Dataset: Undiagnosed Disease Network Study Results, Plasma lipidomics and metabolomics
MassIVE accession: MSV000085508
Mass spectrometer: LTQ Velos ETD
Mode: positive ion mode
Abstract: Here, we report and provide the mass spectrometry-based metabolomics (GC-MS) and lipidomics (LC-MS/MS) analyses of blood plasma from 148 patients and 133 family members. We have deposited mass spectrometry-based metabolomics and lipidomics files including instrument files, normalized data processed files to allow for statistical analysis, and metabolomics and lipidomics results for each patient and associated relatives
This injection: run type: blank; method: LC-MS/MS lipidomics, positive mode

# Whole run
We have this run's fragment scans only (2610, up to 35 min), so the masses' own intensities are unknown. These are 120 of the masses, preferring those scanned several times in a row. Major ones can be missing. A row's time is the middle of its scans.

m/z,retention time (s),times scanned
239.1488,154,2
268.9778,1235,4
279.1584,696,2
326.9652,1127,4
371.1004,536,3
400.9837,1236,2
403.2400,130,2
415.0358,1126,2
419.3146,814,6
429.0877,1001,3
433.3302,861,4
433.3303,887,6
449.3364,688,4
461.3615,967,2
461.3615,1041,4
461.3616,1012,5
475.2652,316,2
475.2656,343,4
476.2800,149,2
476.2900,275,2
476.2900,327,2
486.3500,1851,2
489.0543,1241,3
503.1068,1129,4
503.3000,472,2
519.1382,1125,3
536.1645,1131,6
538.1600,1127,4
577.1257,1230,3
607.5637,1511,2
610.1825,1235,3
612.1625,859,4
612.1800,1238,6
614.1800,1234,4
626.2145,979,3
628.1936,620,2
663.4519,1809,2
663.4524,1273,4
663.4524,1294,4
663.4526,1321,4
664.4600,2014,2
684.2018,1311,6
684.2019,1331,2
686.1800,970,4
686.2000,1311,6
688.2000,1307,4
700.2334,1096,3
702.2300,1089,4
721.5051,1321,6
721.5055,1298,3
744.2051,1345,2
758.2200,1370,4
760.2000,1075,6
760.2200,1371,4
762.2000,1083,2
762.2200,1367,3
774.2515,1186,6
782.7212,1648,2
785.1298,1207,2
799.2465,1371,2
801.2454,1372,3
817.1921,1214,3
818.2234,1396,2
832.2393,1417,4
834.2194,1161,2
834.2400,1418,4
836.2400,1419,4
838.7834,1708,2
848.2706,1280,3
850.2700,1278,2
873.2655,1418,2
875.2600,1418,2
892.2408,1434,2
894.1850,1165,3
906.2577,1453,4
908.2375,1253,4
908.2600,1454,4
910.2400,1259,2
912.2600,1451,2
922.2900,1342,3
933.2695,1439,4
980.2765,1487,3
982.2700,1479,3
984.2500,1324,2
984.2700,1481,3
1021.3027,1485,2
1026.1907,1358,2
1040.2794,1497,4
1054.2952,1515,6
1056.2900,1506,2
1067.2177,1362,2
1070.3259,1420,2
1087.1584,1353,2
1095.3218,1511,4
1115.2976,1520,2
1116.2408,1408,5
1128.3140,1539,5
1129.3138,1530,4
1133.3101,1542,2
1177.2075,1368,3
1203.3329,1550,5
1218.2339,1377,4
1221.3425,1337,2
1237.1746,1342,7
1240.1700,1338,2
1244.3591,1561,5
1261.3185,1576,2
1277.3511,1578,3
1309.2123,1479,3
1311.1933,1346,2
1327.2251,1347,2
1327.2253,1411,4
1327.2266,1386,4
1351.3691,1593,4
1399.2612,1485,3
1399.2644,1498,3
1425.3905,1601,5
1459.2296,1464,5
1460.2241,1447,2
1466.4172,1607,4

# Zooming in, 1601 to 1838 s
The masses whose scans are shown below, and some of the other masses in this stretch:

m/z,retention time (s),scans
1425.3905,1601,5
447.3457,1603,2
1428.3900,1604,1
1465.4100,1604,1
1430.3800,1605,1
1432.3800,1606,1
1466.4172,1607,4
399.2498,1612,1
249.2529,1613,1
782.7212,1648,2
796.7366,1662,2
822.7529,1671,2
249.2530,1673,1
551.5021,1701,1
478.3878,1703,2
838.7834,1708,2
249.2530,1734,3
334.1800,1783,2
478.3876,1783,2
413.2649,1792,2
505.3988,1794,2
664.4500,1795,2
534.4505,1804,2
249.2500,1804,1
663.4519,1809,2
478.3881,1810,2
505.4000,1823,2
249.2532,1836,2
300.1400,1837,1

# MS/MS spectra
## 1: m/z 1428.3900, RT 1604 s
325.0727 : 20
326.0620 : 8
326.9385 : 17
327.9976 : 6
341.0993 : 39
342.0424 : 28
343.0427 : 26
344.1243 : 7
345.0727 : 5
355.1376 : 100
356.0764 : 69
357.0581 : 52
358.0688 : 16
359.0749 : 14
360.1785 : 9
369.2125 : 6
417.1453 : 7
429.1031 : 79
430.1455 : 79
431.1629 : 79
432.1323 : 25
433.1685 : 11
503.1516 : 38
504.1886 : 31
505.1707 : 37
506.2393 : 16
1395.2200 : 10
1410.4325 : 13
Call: Likely siloxane background ion. A better scan would help confirm this.

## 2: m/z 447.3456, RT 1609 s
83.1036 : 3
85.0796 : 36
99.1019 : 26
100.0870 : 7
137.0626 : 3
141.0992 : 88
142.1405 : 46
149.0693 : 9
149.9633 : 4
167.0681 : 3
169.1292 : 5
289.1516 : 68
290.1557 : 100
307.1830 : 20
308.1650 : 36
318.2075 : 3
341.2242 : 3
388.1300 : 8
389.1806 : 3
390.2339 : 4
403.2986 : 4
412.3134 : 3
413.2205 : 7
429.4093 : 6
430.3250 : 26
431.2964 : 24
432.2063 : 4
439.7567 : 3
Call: Ion formula probably C28H47O4+. A better scan would help confirm this. Much of the strong signal is not assigned to this ion.

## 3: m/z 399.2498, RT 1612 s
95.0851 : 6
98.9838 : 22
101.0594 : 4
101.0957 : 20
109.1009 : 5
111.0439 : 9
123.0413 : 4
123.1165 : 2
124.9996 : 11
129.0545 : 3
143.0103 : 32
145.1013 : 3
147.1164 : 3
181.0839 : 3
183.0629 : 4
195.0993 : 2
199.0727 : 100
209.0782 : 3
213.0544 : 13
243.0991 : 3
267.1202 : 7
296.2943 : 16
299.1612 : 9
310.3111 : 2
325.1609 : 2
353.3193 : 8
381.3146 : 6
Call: Likely Tri(butoxyethyl)phosphate, CCCCOCCOP(=O)(OCCOCCCC)OCCOCCCC or a close isomer (C18H39O7P, [M+H]+).
Possible structures for C18H39O7P [M+H]+ (probability): Tri(butoxyethyl)phosphate, CCCCOCCOP(=O)(OCCOCCCC)OCCOCCCC: 0.41; other: 0.59
Assigned peaks: 299.1612: C12H28O6P+ (loss of C6H12O); 199.0727: C6H16O5P+; 143.0103: C2H8O5P+; 124.9996: C2H6O4P+; 111.0439: C6H7O2+; 109.1009: C8H13+; 101.0957: C6H13O+; 101.0594: C5H9O2+; 98.9838: H4O4P+; 95.0851: C7H11+

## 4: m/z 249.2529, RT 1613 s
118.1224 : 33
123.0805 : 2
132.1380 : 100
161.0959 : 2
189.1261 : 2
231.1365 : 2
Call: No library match. Formula: undetermined. By mass alone: 132.1380 C7H18NO+, 118.1224 C6H16NO+.

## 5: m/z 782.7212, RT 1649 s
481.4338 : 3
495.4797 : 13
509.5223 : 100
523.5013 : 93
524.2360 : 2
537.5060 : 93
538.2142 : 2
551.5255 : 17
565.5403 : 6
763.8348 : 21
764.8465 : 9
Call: Ion formula probably C48H96NO6+. A better scan would help confirm this. Much of the strong signal is not assigned to this ion.

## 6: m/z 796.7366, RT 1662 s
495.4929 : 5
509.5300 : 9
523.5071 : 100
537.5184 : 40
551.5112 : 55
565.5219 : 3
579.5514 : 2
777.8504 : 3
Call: Ion formula probably C49H98NO6+.
Assigned peaks: 523.5071: C34H67O3+; 509.5300: C34H69O2+

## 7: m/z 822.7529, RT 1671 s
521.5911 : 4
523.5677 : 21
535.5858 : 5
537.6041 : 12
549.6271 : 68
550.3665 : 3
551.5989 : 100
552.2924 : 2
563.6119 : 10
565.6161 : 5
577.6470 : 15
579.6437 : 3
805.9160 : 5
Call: Ion formula probably C51H100NO6+. A better scan would help confirm this.
Assigned peaks: 563.6119: C39H79O+

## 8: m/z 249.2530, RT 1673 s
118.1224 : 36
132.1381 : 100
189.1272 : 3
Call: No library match. Formula: undetermined. By mass alone: 132.1381 C7H18NO+, 118.1224 C6H16NO+.

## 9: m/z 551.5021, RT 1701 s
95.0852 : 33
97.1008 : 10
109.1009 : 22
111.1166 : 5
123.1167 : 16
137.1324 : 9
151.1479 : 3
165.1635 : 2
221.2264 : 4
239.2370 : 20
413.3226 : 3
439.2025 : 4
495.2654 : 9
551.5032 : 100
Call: Composition C35H67O4+; not identified further.
Assigned peaks: 551.5032: precursor; 239.2370: C16H31O+; 221.2264: C16H29+; 165.1635: C12H21+; 151.1479: C11H19+; 137.1324: C10H17+; 123.1167: C9H15+; 111.1166: C8H15+; 109.1009: C8H13+; 97.1008: C7H13+; 95.0852: C7H11+

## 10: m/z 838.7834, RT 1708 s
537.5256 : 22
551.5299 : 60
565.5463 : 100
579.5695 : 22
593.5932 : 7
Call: Composition C52H104NO6+; not identified further. Class: Glycerolipids.
Assigned peaks: 579.5695: C38H75O3+; 537.5256: C35H69O3+

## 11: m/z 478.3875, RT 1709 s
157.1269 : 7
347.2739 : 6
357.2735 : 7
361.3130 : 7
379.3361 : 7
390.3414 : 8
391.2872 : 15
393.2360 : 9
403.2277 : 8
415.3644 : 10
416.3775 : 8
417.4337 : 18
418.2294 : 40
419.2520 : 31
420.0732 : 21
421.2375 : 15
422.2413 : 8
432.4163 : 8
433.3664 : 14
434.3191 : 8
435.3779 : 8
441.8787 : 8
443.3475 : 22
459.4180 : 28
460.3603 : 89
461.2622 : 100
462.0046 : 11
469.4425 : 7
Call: Ion formula probably C29H52NO4+.

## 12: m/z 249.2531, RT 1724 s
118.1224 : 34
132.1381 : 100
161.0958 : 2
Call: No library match. Formula: undetermined. By mass alone: 132.1381 C7H18NO+, 118.1224 C6H16NO+.

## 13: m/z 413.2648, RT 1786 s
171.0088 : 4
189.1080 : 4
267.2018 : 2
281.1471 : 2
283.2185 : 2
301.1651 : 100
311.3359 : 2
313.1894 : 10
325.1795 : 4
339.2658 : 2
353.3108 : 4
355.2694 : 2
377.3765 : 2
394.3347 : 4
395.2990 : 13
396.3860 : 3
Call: Composition C24H38NaO4+; not identified further. This ion alone may not settle the call.

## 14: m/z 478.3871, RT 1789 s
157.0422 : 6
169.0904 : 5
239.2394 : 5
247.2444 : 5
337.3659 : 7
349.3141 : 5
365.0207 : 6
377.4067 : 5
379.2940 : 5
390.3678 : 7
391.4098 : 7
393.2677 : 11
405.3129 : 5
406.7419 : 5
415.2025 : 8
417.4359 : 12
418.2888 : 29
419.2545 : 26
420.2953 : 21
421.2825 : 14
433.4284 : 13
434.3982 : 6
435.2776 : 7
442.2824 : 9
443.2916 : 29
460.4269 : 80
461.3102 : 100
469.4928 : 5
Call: Ion formula probably C29H52NO4+. A better scan would help confirm this. Much of the strong signal is not assigned to this ion.

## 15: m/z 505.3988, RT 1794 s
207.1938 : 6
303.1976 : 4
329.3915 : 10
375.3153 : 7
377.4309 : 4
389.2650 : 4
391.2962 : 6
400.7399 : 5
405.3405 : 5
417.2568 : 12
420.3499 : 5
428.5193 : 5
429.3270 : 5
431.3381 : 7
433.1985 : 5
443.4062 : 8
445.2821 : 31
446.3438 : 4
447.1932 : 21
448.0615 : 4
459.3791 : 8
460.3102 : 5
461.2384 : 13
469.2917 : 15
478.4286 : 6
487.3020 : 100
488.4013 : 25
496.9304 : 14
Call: Ion formula probably C30H53N2O4+. A better scan would help confirm this.

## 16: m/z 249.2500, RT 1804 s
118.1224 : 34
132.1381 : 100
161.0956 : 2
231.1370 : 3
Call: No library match. Formula: undetermined.

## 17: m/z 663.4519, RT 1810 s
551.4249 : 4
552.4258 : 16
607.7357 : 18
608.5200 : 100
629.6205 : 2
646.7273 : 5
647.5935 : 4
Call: Ion formula probably C42H64O4P+. A better scan would help confirm this. Much of the strong signal is not assigned to this ion.

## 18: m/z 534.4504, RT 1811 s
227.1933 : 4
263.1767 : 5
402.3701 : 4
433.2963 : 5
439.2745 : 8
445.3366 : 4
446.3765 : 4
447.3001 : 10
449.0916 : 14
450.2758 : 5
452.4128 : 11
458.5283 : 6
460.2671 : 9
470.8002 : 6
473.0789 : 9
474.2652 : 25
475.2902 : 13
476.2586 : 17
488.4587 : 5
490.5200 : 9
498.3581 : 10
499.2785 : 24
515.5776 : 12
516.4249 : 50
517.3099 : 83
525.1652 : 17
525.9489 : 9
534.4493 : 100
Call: Ion formula probably C33H60NO4+. A better scan would help confirm this. Much of the strong signal is not assigned to this ion.

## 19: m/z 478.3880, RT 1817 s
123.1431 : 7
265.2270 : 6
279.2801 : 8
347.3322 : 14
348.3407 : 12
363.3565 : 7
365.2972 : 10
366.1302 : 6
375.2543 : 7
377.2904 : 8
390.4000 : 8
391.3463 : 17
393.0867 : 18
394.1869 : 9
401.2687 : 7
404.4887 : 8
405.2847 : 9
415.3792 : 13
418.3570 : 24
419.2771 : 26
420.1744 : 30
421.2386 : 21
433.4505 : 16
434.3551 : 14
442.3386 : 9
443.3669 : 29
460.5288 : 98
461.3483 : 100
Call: Ion formula probably C29H52NO4+.

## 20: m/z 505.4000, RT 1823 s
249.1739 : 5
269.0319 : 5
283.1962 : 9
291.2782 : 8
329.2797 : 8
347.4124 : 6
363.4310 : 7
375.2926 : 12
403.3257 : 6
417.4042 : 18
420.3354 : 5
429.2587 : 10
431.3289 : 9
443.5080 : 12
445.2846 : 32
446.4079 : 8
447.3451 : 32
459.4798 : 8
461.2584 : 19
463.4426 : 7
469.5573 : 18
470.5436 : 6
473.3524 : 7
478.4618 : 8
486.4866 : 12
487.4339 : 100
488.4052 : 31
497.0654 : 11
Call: Ion formula probably C30H53N2O4+. A better scan would help confirm this.

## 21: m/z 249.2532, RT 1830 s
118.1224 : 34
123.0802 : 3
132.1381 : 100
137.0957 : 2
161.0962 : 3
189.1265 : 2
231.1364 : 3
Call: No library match. Formula: undetermined. By mass alone: 132.1381 C7H18NO+, 118.1224 C6H16NO+.

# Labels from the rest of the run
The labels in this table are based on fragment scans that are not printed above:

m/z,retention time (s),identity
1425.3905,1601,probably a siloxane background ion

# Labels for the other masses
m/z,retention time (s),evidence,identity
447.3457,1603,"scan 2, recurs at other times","tentatively C28H47O4+ (the spectrum may be mixed) (perhaps background, or a peak's tail)"
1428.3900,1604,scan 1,probably a siloxane background ion
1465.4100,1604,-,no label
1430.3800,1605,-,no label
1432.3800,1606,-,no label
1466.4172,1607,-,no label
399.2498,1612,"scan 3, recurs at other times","likely Tri(butoxyethyl)phosphate or an isomer, C18H39O7P [M+H]+, usually a lab contaminant (perhaps background, or a peak's tail)"
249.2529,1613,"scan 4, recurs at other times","no label (perhaps background, or a peak's tail)"
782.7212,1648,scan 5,tentatively C48H96NO6+ (the spectrum may be mixed)
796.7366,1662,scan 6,tentatively C49H98NO6+
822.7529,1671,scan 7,tentatively C51H100NO6+
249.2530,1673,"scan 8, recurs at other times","no label (perhaps background, or a peak's tail)"
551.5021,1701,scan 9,C35H67O4+
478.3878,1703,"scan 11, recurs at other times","tentatively C29H52NO4+ (perhaps background, or a peak's tail)"
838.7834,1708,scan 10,C52H104NO6+
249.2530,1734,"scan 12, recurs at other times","no label (perhaps background, or a peak's tail)"
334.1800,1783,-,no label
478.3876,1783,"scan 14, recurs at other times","tentatively C29H52NO4+ (the spectrum may be mixed) (perhaps background, or a peak's tail)"
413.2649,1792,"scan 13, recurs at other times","probably C24H38NaO4+ (perhaps background, or a peak's tail)"
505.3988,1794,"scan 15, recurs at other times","tentatively C30H53N2O4+ (perhaps background, or a peak's tail)"
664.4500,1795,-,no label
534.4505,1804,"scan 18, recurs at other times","tentatively C33H60NO4+ (the spectrum may be mixed) (perhaps background, or a peak's tail)"
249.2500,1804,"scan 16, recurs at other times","no label (perhaps background, or a peak's tail)"
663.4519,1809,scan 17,tentatively C42H64O4P+ (the spectrum may be mixed)
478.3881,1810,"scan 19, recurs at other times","tentatively C29H52NO4+ (perhaps background, or a peak's tail)"
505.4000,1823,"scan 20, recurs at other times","tentatively C30H53N2O4+ (perhaps background, or a peak's tail)"
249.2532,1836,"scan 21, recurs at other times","no label (perhaps background, or a peak's tail)"
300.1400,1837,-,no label